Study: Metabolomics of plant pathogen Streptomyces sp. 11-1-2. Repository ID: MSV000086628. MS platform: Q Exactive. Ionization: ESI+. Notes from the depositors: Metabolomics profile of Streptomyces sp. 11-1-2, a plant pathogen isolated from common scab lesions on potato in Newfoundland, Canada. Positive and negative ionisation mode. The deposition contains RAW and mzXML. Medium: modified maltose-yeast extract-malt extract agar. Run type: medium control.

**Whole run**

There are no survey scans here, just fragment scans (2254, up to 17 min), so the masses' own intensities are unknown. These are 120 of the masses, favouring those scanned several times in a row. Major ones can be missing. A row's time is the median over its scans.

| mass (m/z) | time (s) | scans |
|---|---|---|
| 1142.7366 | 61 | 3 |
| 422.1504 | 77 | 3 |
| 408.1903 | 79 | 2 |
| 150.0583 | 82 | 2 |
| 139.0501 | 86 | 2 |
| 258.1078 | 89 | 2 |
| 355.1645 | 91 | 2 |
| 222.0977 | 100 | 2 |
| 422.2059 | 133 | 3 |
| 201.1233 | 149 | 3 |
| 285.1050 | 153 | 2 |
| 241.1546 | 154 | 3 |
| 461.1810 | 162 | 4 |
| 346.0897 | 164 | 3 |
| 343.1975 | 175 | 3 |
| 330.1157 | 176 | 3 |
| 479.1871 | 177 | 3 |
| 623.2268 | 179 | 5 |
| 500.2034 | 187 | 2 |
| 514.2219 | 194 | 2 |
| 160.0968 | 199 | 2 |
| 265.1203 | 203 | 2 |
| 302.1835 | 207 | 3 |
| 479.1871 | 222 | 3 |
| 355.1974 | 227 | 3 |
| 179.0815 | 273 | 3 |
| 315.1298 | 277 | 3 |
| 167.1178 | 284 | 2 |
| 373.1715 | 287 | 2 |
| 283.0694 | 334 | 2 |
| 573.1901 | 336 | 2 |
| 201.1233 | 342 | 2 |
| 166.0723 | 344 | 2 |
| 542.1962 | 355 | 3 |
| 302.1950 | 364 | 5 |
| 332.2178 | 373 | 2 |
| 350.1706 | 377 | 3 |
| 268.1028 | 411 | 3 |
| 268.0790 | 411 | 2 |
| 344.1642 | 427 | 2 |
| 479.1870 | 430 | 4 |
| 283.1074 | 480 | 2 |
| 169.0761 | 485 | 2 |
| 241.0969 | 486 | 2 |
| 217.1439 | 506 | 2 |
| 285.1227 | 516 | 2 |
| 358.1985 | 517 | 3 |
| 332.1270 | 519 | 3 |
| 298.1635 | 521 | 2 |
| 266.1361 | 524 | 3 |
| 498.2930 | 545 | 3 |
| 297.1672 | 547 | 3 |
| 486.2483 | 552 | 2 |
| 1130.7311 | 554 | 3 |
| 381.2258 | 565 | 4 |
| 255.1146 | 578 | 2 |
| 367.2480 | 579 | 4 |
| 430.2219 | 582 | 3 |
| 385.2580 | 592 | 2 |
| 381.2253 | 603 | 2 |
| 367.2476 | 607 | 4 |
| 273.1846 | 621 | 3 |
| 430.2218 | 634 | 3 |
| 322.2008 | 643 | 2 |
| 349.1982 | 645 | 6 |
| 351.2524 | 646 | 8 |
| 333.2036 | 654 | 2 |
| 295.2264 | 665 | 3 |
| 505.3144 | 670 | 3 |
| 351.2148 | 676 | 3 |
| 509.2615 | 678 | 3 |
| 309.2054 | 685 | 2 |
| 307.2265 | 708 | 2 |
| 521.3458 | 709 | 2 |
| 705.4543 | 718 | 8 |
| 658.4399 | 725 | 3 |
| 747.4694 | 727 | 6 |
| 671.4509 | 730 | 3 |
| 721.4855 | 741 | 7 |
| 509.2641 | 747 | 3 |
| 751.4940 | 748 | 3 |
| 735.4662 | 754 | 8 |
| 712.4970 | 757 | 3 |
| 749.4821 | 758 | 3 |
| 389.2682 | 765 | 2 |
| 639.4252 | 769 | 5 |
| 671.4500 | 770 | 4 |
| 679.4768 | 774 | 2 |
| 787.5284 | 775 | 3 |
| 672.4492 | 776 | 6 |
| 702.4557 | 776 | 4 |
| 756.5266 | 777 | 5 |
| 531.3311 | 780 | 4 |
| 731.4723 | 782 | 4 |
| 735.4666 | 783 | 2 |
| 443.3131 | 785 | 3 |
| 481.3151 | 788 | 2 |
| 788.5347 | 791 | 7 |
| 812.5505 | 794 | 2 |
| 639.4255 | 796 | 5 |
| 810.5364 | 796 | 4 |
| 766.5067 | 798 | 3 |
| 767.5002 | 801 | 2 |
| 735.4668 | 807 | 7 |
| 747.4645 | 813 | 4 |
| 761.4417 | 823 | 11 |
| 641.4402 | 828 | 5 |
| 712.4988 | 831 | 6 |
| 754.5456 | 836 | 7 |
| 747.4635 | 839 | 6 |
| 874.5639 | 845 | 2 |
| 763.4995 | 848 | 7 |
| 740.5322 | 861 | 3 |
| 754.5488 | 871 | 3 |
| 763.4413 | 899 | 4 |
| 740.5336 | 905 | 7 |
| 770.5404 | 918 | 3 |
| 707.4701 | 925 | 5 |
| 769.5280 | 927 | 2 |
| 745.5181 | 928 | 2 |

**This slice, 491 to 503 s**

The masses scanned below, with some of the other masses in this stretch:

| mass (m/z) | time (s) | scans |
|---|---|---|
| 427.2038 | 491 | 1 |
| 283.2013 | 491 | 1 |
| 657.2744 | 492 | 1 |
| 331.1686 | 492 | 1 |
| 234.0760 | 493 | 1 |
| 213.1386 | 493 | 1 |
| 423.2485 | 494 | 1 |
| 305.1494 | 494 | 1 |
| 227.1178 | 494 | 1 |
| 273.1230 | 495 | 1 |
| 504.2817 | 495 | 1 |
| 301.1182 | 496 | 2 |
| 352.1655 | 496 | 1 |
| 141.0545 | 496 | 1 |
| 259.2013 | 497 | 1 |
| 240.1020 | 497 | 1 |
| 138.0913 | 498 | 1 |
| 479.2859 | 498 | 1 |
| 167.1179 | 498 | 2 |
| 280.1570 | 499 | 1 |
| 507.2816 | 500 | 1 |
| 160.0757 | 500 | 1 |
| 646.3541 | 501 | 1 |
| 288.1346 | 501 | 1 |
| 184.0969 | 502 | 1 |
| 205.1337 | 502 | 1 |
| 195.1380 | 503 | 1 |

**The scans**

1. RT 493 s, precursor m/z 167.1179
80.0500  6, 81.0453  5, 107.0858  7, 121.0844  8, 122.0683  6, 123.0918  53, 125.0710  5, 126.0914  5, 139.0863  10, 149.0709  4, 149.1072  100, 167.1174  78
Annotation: C9H15N2O+; most likely C9H14N2O as [M+H]+. No structure assigned. Confidence 0.83.
Fragment ions:
  167.1174 C9H15N2O+ (precursor)
  149.1072 C9H13N2+ (H2O lost)
  139.0863 C7H11N2O+ (C2H4 lost)
  126.0914 C7H12NO+ (C2H3N lost)
  125.0710 C6H9N2O+ (C3H6 lost)
  123.0918 C7H11N2+ (C2H4O lost)
  107.0858 C8H11+ (CH4N2O lost)
  81.0453 C4H5N2+ (C5H10O lost)
  80.0500 C5H6N+ (C4H9NO lost)

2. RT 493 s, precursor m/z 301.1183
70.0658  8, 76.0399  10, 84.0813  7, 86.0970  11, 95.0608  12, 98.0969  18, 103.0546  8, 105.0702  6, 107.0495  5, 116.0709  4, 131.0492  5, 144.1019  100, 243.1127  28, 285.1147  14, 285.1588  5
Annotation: Ion formula C16H17N2O4+; adduct and structure open. This scan alone may not settle the call.

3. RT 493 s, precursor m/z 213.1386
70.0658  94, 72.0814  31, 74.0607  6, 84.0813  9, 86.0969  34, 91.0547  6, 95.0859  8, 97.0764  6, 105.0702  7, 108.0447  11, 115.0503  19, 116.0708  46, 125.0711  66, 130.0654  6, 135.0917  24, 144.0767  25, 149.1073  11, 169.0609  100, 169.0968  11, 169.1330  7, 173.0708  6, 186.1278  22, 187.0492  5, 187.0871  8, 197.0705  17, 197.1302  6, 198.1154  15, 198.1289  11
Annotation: Ion formula probably C14H17N2+. Some main peaks are unassigned, so the spectrum may be mixed.

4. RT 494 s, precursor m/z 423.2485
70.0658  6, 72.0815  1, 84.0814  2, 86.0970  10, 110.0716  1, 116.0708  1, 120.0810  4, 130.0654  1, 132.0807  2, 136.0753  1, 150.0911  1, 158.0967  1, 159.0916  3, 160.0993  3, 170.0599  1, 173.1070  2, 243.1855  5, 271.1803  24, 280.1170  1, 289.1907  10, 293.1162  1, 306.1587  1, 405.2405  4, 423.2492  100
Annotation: Ion formula probably C22H35N2O6+. This scan alone may not settle the call. Confidence 0.82.
Fragment ions:
  423.2492 C22H35N2O6+ (precursor)
  289.1907 C17H25N2O2+
  271.1803 C17H23N2O+
  243.1855 C16H23N2+
  173.1070 C11H13N2+
  170.0599 C11H8NO+
  160.0993 C10H12N2+•
  159.0916 C10H11N2+
  158.0967 C11H12N+
  150.0911 C9H12NO+
  136.0753 C8H10NO+
  132.0807 C9H10N+
  130.0654 C9H8N+
  120.0810 C8H10N+
  116.0708 C5H10NO2+
  86.0970 C5H12N+
  84.0814 C5H10N+
  72.0815 C4H10N+
  70.0658 C4H8N+

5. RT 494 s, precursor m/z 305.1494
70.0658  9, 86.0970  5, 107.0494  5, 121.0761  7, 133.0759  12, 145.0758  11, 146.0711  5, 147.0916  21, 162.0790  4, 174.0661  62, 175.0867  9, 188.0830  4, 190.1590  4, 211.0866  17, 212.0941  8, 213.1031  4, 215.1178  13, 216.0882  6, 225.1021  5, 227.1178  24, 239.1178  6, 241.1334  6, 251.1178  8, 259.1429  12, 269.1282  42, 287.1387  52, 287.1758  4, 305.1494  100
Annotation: C16H21N2O4+; most likely C16H20N2O4 as [M+H]+. No structure assigned. Confidence 0.71.
Chance of each structure for C16H20N2O4 [M+H]+:
  OCC1C(O)C(O)C(O)c2nc(CCc3ccccc3)cn21: 0.10
  none of these: 0.90
Fragment ions:
  305.1494 C16H21N2O4+ (precursor)
  287.1387 C16H19N2O3+ (H2O lost)
  269.1282 C16H17N2O2+ (2 H2O lost)
  251.1178 C16H15N2O+ (3 H2O lost)
  241.1334 C15H17N2O+ (CH2O2 + H2O lost)
  239.1178 C15H15N2O+
  227.1178 C14H15N2O+ (C2H6O3 lost)
  225.1021 C14H13N2O+
  215.1178 C13H15N2O+ (C3H6O3 lost)
  213.1031 C13H13N2O+ (C3H8O3 lost)
  212.0941 C13H12N2O+•
  211.0866 C13H11N2O+
  190.1590 C13H20N+
  175.0867 C10H11N2O+
  147.0916 C9H11N2+
  145.0758 C9H9N2+
  133.0759 C8H9N2+
  121.0761 C7H9N2+
  107.0494 C7H7O+
  86.0970 C5H12N+
  70.0658 C4H8N+

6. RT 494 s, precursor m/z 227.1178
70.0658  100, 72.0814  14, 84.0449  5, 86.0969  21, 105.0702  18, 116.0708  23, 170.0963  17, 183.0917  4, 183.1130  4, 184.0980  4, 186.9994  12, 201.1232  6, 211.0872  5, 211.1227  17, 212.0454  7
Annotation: Ion formula probably C14H15N2O+. Confidence 0.86.
Fragment ions:
  211.0872 C13H11N2O+ (CH4 lost)
  183.0917 C12H11N2+ (C2H4O lost)
  170.0963 C12H12N+ (C2H3NO lost)
  105.0702 C8H9+
  84.0449 C4H6NO+
  72.0814 C4H10N+
  70.0658 C4H8N+

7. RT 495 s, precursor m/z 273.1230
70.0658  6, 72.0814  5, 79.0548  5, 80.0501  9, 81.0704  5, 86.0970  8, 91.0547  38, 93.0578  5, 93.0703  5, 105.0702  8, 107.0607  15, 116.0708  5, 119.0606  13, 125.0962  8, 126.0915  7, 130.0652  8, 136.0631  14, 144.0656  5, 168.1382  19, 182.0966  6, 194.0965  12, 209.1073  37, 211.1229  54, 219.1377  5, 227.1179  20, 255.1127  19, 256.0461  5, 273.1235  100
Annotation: C15H17N2O3+; most likely C15H16N2O3 as [M+H]+. No structure assigned. Confidence 0.98.
Fragment ions:
  273.1235 C15H17N2O3+ (precursor)
  255.1127 C15H15N2O2+ (H2O lost)
  227.1179 C14H15N2O+ (CH2O2 lost)
  211.1229 C14H15N2+ (CH2O3 lost)
  209.1073 C14H13N2+ (CH2O2 + H2O lost)
  194.0965 C14H12N+ (CH5NO3 lost)
  182.0966 C13H12N+ (C2H5NO3 lost)
  144.0656 C6H10NO3+
  136.0631 C7H8N2O+•
  130.0652 C9H8N+
  126.0915 C7H12NO+
  125.0962 C8H13O+
  119.0606 C7H7N2+
  116.0708 C5H10NO2+
  107.0607 C6H7N2+
  105.0702 C8H9+
  93.0703 C7H9+
  91.0547 C7H7+
  86.0970 C5H12N+
  81.0704 C6H9+
  80.0501 C5H6N+
  79.0548 C6H7+
  72.0814 C4H10N+
  70.0658 C4H8N+

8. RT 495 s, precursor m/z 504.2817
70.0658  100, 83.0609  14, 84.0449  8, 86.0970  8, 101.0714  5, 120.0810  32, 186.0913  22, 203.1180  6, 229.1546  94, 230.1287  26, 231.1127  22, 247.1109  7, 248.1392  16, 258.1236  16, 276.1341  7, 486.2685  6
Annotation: C25H38N5O6+; most likely C25H37N5O6 as [M+H]+. No structure assigned. Confidence 0.97.
Fragment ions:
  276.1341 C14H18N3O3+
  258.1236 C14H16N3O2+
  248.1392 C13H18N3O2+
  231.1127 C13H15N2O2+
  230.1287 C13H16N3O+
  229.1546 C11H21N2O3+
  203.1180 C12H15N2O+
  186.0913 C12H12NO+
  120.0810 C8H10N+
  101.0714 C4H9N2O+
  86.0970 C5H12N+
  84.0449 C4H6NO+
  83.0609 C4H7N2+
  70.0658 C4H8N+

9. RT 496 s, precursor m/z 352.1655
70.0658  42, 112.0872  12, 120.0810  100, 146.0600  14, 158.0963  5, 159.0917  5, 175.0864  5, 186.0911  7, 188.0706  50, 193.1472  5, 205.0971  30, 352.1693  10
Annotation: [M+H]+ of C20H21N3O3: H-phe-trp-oh, NC(Cc1ccccc1)C(=O)NC(Cc1c[nH]c2ccccc12)C(=O)O, or an isomer much like it. Confidence 0.94.
Fragment ions:
  352.1693 C20H22N3O3+ (precursor)
  205.0971 C11H13N2O2+
  188.0706 C11H10NO2+
  186.0911 C12H12NO+
  175.0864 C10H11N2O+
  159.0917 C10H11N2+
  158.0963 C11H12N+
  146.0600 C9H8NO+
  120.0810 C8H10N+
  112.0872 C5H10N3+
  70.0658 C4H8N+

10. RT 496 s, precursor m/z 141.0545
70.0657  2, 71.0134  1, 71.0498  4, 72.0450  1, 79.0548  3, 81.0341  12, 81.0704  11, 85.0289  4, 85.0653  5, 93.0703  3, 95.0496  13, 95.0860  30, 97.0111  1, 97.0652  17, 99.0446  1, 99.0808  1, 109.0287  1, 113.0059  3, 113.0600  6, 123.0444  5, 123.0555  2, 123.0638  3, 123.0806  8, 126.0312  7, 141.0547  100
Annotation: C7H9O3+; most likely C7H8O3 as [M+H]+. No structure assigned. Confidence 0.92.
Chance of each structure for C7H8O3 [M+H]+:
  Furfuryl acetate, CC(=O)OCc1ccco1: 0.17
  none of these: 0.83
Fragment ions:
  141.0547 C7H9O3+ (precursor)
  126.0312 C6H6O3+•
  123.0444 C7H7O2+ (H2O lost)
  113.0600 C6H9O2+ (CO lost)
  109.0287 C6H5O2+ (CH4O lost)
  99.0446 C5H7O2+ (C2H2O lost)
  97.0652 C6H9O+ (CO2 lost)
  95.0496 C6H7O+ (CH2O2 lost)
  85.0653 C5H9O+ (C2O2 lost)
  85.0289 C4H5O2+ (C3H4O lost)
  81.0341 C5H5O+ (C2H4O2 lost)
  79.0548 C6H7+ (CH2O3 lost)
  71.0498 C4H7O+ (C3H2O2 lost)
  71.0134 C3H3O2+ (C4H6O lost)

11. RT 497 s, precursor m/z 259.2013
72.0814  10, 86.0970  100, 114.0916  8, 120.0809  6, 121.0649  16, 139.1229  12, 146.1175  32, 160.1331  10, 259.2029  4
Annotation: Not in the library, but it fragments like H-Leu-Ile-OH (CCC(C)C(NC(=O)C(N)CC(C)C)C(=O)O) offset by +14.0157 = +CH2. Likely C13H26N2O3, observed as [M+H]+. Treat the relationship as a lead only.
Fragment ions:
  259.2029 C13H27N2O3+ (precursor)
  160.1331 C8H18NO2+ (C5H9NO lost)
  146.1175 C7H16NO2+
  120.0809 C8H10N+
  86.0970 C5H12N+
  72.0814 C4H10N+

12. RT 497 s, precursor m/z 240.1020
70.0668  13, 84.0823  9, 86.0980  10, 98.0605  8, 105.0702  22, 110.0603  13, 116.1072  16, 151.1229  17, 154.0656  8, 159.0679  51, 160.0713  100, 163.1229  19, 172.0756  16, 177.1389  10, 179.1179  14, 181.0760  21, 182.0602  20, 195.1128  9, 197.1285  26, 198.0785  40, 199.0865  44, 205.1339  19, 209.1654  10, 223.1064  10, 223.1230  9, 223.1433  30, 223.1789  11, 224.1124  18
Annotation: Fragments with one fitting formula: 172.0756 C11H10NO+, 163.1229 C10H15N2+, 154.0656 C11H8N+, 151.1229 C9H15N2+, 116.1072 C6H14NO+, 105.0702 C8H9+.

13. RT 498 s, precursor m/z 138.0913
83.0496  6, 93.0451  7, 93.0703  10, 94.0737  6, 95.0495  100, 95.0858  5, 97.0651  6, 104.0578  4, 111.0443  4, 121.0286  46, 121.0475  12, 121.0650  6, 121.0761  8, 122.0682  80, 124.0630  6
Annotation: Ion formula C8H12NO+; adduct and structure open. Some main peaks are unassigned, so the spectrum may be mixed.

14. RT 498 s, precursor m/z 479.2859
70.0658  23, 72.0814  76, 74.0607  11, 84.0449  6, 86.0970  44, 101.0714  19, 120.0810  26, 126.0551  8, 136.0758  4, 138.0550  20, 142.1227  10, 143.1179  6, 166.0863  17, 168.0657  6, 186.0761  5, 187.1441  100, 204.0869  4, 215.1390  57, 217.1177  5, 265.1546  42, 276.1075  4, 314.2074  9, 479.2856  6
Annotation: C24H39N4O6+; most likely C24H38N4O6 as [M+H]+. No structure assigned. Confidence 0.98.
Fragment ions:
  479.2856 C24H39N4O6+ (precursor)
  314.2074 C15H28N3O4+
  265.1546 C14H21N2O3+
  217.1177 C9H17N2O4+
  215.1390 C10H19N2O3+
  204.0869 C8H14NO5+
  187.1441 C9H19N2O2+
  186.0761 C8H12NO4+
  168.0657 C8H10NO3+
  166.0863 C9H12NO2+
  143.1179 C7H15N2O+
  142.1227 C8H16NO+
  138.0550 C7H8NO2+
  136.0758 C8H10NO+
  126.0551 C6H8NO2+
  120.0810 C8H10N+
  101.0714 C4H9N2O+
  86.0970 C5H12N+
  84.0449 C4H6NO+
  74.0607 C3H8NO+
  72.0814 C4H10N+
  70.0658 C4H8N+

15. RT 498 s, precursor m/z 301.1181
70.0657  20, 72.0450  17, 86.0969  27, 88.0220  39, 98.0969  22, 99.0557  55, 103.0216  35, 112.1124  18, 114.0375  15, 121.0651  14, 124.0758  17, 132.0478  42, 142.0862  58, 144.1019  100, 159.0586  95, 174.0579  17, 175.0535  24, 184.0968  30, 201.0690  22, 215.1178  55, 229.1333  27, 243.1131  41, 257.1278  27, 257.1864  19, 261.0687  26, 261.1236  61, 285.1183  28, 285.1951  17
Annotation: Ion formula C16H17N2O4+; adduct and structure open. This scan alone may not settle the call.

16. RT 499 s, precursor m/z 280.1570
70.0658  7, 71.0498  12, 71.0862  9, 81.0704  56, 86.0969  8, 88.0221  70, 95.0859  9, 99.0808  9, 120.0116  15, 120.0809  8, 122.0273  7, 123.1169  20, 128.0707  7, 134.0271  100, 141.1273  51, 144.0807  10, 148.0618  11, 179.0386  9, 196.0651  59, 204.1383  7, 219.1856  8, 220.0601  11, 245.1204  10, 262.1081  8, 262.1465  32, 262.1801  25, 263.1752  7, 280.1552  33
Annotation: C12H26NO4S+; most likely C12H25NO4S as [M+H]+. No structure assigned. Confidence 0.76.
Fragment ions:
  280.1552 C12H26NO4S+ (precursor)
  262.1465 C12H24NO3S+ (H2O lost)
  245.1204 C12H21O3S+ (H2O + NH3 lost)
  144.0807 C10H10N+
  141.1273 C9H17O+
  134.0271 C4H8NO2S+
  128.0707 C6H10NO2+
  123.1169 C9H15+
  122.0273 C3H8NO2S+
  120.0809 C8H10N+
  120.0116 C3H6NO2S+
  99.0808 C6H11O+
  95.0859 C7H11+
  88.0221 C3H6NS+
  86.0969 C5H12N+
  81.0704 C6H9+
  71.0862 C5H11+
  71.0498 C4H7O+
  70.0658 C4H8N+

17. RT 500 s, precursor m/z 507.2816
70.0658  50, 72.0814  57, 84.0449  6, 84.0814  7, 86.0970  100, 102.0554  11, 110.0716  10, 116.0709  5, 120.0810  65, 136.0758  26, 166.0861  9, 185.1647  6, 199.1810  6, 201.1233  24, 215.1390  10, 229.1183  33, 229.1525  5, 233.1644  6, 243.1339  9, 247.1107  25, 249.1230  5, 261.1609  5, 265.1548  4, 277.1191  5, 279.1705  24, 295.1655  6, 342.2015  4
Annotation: C25H39N4O7+; most likely C25H38N4O7 as [M+H]+. No structure assigned. Confidence 0.94.
Fragment ions:
  295.1655 C15H23N2O4+
  279.1705 C15H23N2O3+
  277.1191 C14H17N2O4+
  265.1548 C14H21N2O3+
  261.1609 C15H21N2O2+
  249.1230 C13H17N2O3+
  247.1107 C16H13N3+•
  243.1339 C11H19N2O4+
  233.1644 C14H21N2O+
  229.1183 C10H17N2O4+
  215.1390 C10H19N2O3+
  201.1233 C9H17N2O3+
  199.1810 C11H23N2O+
  185.1647 C10H21N2O+
  166.0861 C9H12NO2+
  136.0758 C8H10NO+
  120.0810 C8H10N+
  116.0709 C5H10NO2+
  110.0716 C5H8N3+
  102.0554 C4H8NO2+
  86.0970 C5H12N+
  84.0814 C5H10N+
  84.0449 C4H6NO+
  72.0814 C4H10N+
  70.0658 C4H8N+

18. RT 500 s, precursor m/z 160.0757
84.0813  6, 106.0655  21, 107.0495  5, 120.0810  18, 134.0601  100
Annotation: Ion formula C10H10NO+; adduct and structure open. Confidence 1.00.
Fragment ions:
  134.0601 C8H8NO+ (C2H2 lost)
  107.0495 C7H7O+ (C3H3N lost)
  106.0655 C7H8N+ (C3H2O lost)

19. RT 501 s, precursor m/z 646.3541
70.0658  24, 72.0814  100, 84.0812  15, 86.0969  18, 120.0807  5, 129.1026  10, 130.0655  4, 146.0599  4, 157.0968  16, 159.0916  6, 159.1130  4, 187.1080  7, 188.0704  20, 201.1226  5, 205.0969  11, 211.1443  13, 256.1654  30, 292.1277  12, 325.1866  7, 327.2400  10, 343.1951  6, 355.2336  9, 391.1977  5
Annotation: Fragments with one fitting formula: 159.0916 C10H11N2+, 129.1026 C6H13N2O+, 86.0969 C5H12N+, 84.0812 C5H10N+.

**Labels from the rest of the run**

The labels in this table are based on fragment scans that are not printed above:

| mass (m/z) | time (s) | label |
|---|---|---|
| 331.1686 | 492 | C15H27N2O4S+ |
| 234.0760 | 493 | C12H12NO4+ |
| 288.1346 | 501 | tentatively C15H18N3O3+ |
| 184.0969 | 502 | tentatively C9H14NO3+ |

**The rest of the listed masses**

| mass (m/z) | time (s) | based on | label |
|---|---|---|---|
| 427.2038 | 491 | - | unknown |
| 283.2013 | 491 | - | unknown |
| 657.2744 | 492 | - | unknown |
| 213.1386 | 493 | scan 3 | tentatively C14H17N2+ (the spectrum may be mixed) |
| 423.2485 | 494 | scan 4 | tentatively C22H35N2O6+ |
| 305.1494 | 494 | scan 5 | probably C16H20N2O4 [M+H]+ |
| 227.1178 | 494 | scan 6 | tentatively C14H15N2O+ |
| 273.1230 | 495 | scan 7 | probably C15H16N2O3 [M+H]+ |
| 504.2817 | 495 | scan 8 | probably C25H37N5O6 [M+H]+ |
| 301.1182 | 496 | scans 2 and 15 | probably C16H17N2O4+ |
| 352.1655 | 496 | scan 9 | H-phe-trp-oh or an isomer, C20H21N3O3 [M+H]+ |
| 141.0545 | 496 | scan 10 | probably C7H8O3 [M+H]+ |
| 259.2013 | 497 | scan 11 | probably C13H26N2O3 [M+H]+ |
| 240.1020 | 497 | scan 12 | unknown |
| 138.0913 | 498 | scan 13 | probably C8H12NO+ (the spectrum may be mixed) |
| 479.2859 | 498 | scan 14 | probably C24H38N4O6 [M+H]+ |
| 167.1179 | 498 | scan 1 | probably C9H14N2O [M+H]+ |
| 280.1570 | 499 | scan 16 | probably C12H25NO4S [M+H]+ |
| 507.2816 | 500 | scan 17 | probably C25H38N4O7 [M+H]+ |
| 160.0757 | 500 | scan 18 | C10H10NO+ |
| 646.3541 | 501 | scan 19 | unknown |
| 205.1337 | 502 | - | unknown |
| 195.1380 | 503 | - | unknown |